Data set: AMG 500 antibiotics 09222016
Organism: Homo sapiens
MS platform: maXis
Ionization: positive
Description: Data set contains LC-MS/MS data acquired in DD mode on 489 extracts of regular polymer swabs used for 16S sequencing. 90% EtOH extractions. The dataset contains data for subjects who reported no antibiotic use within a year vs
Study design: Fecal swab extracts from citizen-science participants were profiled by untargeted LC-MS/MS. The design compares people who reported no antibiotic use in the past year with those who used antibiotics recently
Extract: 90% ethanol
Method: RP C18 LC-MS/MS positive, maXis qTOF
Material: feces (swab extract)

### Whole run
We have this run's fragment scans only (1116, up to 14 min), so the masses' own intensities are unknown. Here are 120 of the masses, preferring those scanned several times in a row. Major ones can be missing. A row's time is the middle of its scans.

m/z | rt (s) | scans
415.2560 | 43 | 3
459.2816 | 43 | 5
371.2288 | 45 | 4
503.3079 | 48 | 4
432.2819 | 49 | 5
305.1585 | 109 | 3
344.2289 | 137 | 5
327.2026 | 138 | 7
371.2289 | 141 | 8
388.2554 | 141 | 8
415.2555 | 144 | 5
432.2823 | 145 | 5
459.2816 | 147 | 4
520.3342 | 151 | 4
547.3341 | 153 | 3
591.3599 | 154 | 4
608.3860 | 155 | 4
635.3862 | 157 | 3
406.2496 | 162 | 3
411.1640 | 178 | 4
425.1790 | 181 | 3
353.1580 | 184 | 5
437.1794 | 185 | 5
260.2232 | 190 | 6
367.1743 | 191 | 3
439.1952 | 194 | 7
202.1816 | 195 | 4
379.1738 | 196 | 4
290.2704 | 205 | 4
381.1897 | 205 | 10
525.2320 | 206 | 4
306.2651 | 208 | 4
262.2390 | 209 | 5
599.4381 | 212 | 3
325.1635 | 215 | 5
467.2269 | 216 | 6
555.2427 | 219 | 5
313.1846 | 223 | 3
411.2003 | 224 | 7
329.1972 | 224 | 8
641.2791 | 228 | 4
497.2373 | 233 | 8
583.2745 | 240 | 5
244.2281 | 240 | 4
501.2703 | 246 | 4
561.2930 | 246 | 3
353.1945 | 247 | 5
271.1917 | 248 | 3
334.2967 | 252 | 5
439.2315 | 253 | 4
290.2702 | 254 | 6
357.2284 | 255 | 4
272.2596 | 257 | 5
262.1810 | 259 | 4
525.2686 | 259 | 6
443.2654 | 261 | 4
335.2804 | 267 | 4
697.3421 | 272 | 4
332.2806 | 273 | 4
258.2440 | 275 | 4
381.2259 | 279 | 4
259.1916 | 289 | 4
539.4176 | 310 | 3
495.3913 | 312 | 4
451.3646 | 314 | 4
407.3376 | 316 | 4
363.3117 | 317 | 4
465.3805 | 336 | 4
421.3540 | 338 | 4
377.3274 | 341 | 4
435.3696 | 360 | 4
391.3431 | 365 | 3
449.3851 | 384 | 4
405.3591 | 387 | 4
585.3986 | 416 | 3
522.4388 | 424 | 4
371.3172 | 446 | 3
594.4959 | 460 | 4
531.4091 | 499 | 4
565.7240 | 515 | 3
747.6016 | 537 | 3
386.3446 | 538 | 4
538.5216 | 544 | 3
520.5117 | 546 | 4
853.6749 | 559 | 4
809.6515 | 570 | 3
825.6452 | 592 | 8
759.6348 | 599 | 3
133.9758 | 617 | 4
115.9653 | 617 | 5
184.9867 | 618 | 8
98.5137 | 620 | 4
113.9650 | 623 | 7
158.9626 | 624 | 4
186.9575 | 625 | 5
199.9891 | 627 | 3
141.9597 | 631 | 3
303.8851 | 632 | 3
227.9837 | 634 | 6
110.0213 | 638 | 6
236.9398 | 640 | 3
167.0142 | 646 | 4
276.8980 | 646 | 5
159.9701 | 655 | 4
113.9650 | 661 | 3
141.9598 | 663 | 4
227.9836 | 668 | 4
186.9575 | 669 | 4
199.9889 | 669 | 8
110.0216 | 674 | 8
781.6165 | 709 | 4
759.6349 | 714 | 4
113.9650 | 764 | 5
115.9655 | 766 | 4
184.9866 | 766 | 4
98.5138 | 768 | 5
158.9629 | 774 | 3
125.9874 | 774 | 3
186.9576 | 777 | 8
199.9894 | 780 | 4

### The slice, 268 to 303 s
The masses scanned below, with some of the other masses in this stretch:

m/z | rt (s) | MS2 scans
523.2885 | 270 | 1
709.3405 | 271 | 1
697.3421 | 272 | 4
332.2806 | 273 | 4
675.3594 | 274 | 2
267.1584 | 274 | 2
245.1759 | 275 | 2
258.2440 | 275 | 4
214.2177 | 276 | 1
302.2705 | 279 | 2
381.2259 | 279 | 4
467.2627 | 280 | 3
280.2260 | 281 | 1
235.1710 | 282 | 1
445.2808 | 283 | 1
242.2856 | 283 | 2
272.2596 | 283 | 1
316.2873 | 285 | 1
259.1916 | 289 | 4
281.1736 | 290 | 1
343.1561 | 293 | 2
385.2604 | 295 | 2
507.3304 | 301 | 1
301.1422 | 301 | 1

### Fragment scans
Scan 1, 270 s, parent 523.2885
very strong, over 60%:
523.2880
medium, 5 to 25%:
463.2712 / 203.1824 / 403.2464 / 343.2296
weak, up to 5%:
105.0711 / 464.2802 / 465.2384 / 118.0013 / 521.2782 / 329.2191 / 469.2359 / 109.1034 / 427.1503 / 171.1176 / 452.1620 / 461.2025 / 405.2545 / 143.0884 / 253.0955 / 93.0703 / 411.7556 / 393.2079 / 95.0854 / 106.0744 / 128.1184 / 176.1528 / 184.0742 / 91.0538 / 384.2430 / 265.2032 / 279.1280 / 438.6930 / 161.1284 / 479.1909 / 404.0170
Best ion formula, uncertain: C26H44NaO9+. This scan alone may not settle the call.

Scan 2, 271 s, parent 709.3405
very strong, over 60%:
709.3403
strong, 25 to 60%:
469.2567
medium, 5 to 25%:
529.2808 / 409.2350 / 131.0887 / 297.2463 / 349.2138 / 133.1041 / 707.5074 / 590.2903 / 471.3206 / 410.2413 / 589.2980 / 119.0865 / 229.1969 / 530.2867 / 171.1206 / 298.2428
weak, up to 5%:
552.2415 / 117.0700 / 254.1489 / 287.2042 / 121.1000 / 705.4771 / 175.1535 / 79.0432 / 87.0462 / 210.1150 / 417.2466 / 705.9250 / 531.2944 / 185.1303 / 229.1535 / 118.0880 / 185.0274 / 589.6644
Mass differences fit C6H12O6 to 529.2808. By mass alone: 119.0865 C9H11+, 118.0880 C5H12NO2+. No confident formula. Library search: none.

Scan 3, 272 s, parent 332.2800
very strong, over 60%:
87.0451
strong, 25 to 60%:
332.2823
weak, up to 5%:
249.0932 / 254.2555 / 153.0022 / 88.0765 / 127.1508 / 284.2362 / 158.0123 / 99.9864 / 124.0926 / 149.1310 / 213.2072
Best ion formula, uncertain: C18H38NO4+. Estimated probability 0.60.
Peak formulas, by exact mass:
m/z 87.0451 C4H7O2+
m/z 88.0765 C4H10NO+
m/z 332.2823 C18H38NO4+ (precursor)

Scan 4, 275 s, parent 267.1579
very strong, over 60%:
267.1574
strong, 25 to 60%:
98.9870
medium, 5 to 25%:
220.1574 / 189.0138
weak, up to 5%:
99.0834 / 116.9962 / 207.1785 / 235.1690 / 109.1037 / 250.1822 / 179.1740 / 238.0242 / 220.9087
Best ion formula, uncertain: C13H24NaO4+. This scan alone may not settle the call.

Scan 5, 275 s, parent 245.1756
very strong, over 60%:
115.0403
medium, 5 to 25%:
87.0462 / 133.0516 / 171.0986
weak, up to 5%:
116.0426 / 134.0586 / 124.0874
C13H25O4+; most likely C13H24O4 as [M+H]+. No structure assigned. Estimated probability 0.78. Class: Fatty Acyls.
Peak formulas, by exact mass:
m/z 115.0403 C5H7O3+
m/z 133.0516 C5H9O4+

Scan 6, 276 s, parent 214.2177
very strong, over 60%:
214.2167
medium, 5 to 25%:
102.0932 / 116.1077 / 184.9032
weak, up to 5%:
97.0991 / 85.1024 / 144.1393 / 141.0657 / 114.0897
Best ion formula, uncertain: C13H28NO+. Estimated probability 0.68.
Peak formulas, by exact mass:
m/z 85.1024 C6H13+
m/z 102.0932 C5H12NO+
m/z 116.1077 C6H14NO+ (C7H14 lost)
m/z 144.1393 C8H18NO+ (C5H10 lost)
m/z 214.2167 C13H28NO+ (precursor)
Ranked candidates for C13H27NO [M+H]+:
N-octylpentanamide, CCCCCCCCNC(=O)CCCC (0.20)
N-methyldodecanamide, CCCCCCCCCCCC(=O)NC (0.03)
none of these (0.77)

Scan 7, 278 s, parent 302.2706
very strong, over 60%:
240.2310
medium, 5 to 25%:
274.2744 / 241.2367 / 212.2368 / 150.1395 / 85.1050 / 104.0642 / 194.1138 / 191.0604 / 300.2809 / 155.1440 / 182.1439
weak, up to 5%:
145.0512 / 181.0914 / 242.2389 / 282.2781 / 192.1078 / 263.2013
Best ion formula, uncertain: C17H36NO3+. This scan alone may not settle the call.

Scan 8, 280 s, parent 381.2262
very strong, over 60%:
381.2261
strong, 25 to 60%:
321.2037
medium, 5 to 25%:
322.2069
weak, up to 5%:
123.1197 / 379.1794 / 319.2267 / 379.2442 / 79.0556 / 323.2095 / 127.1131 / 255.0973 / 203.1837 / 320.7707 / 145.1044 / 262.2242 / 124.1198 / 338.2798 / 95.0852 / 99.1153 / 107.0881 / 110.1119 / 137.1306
Ion formula C19H34NaO6+; adduct and structure open. This scan alone may not settle the call.

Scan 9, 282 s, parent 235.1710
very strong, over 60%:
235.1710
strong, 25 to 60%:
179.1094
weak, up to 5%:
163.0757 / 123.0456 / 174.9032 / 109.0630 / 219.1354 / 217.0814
Ion formula C15H23O2+; adduct and structure open. This scan alone may not settle the call.

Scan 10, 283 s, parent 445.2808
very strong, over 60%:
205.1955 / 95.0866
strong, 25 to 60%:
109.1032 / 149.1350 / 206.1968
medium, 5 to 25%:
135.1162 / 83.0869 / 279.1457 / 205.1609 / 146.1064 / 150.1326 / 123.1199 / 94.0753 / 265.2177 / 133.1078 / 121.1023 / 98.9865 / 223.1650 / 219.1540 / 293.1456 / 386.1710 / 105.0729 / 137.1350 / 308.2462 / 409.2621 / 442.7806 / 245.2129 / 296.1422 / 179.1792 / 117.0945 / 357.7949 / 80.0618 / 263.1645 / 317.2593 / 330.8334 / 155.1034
Best ion formula, uncertain: C23H41O8+.

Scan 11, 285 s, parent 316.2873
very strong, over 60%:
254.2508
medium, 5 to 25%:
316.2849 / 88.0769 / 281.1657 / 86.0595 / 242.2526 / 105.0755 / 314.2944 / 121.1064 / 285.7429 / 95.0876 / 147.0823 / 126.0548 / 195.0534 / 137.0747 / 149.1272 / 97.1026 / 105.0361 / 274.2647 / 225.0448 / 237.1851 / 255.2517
By mass alone: 97.1026 C7H13+, 88.0769 C4H10NO+. No confident formula. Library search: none.

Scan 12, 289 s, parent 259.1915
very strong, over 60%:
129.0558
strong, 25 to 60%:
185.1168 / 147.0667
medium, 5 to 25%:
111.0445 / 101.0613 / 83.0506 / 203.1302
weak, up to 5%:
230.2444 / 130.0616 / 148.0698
Putatively dibutyladipate (C14H26O4, [M+H]+): CCCCOC(=O)CCCCC(=O)OCCCC Regioisomers cannot be ruled out by MS2. Belongs to Fatty Acyls.
Peak formulas, by exact mass:
m/z 83.0506 C5H7O+
m/z 101.0613 C5H9O2+ (piece *C(=O)OCCCC)
m/z 111.0445 C6H7O2+
m/z 129.0558 C6H9O3+
m/z 147.0667 C6H11O4+
m/z 203.1302 C10H19O4+ (piece *OC(=O)CCCCC(=O)OCCCC)

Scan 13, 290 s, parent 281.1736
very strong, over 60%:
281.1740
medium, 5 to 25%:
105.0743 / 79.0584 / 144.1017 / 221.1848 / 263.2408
Comes out with scan 12, and together they fit one molecule, C14H26O4, as [M+H]+ there and [M+Na]+ here. So this ion is probably C14H26NaO4+.

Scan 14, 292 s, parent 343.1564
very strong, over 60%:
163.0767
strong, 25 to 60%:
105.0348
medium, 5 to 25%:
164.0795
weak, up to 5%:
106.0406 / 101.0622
[M+H]+ of C20H22O5; best candidate, uncertain: Di(propylene glycol) dibenzoate, CC(COCC(C)OC(=O)c1ccccc1)OC(=O)c1ccccc1. This scan alone may not settle the call. Estimated probability 0.58.
Peak formulas, by exact mass:
m/z 105.0348 C7H5O+
m/z 163.0767 C10H11O2+
Ranked candidates for C20H22O5 [M+H]+:
Di(propylene glycol) dibenzoate, CC(COCC(C)OC(=O)c1ccccc1)OC(=O)c1ccccc1 (0.58)
2-(2-benzoyloxypropoxy)propyl benzoate, CC(COC(=O)c1ccccc1)OCC(C)OC(=O)c1ccccc1 (0.07)
3-(3-benzoyloxypropoxy)propyl benzoate, O=C(OCCCOCCCOC(=O)c1ccccc1)c1ccccc1 (0.06)
2-(1-benzoyloxypropan-2-yloxy)propyl benzoate, CC(COC(=O)c1ccccc1)OC(C)COC(=O)c1ccccc1 (0.06)
none of these (0.23)

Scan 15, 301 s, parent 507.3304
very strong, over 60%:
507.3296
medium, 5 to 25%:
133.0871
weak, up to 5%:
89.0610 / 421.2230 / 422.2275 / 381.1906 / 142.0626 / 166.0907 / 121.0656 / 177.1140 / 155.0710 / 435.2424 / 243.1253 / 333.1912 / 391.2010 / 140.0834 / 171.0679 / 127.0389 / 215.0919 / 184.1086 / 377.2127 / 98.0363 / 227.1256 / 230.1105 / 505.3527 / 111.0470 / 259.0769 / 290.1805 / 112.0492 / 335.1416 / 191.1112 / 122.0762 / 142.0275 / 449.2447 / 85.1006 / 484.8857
By mass alone: 89.0610 C4H9O2+. No confident formula. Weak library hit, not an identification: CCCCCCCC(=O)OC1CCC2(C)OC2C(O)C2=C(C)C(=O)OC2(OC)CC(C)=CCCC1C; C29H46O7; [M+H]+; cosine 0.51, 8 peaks.

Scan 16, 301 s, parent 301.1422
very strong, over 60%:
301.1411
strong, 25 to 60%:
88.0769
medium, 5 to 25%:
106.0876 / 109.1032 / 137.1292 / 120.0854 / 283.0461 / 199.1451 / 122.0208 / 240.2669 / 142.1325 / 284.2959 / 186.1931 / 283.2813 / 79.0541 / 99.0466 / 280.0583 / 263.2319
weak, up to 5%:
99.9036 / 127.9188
Best ion formula, uncertain: C16H22NaO4+. This scan alone may not settle the call.

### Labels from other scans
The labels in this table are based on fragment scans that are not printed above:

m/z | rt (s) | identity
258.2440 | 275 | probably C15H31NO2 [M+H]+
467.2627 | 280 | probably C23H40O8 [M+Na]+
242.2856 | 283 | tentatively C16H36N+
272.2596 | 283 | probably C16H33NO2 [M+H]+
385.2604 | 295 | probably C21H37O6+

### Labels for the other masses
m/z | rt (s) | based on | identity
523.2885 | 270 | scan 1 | tentatively C26H44NaO9+
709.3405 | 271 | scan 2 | unknown
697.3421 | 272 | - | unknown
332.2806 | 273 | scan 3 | tentatively C18H38NO4+
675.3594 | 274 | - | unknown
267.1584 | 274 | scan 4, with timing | probably [M+Na]+ of the molecule that gives 245.1759 (C13H24O4)
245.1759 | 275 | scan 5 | probably C13H24O4 [M+H]+
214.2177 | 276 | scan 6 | tentatively C13H28NO+
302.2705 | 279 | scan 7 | tentatively C17H36NO3+
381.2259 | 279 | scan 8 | probably C19H34NaO6+
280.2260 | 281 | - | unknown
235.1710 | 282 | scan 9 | probably C15H23O2+
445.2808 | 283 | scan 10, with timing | probably [M+H]+ of the molecule that gives 467.2627 (C23H40O8)
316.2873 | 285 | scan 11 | unknown
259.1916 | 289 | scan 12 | putatively dibutyladipate, C14H26O4 [M+H]+, usually a lab contaminant
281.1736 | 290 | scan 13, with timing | probably [M+Na]+ of the molecule that gives 259.1916 (putatively dibutyladipate), usually a lab contaminant
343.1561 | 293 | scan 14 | tentatively Di(propylene glycol) dibenzoate, C20H22O5 [M+H]+, usually a lab contaminant
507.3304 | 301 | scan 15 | unknown
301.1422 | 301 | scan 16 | tentatively C16H22NaO4+

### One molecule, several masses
- At 275 s, 2 masses probably come from one molecule, C13H24O4: 245.1759 [M+H]+ and 267.1584 [M+Na]+.
- At 280 s, 2 masses probably come from one molecule, C23H40O8: 467.2627 [M+Na]+ and 445.2808 [M+H]+.
- At 289 s, 2 masses probably come from one molecule, putatively dibutyladipate (C14H26O4), usually a lab contaminant: 259.1916 [M+H]+ and 281.1736 [M+Na]+.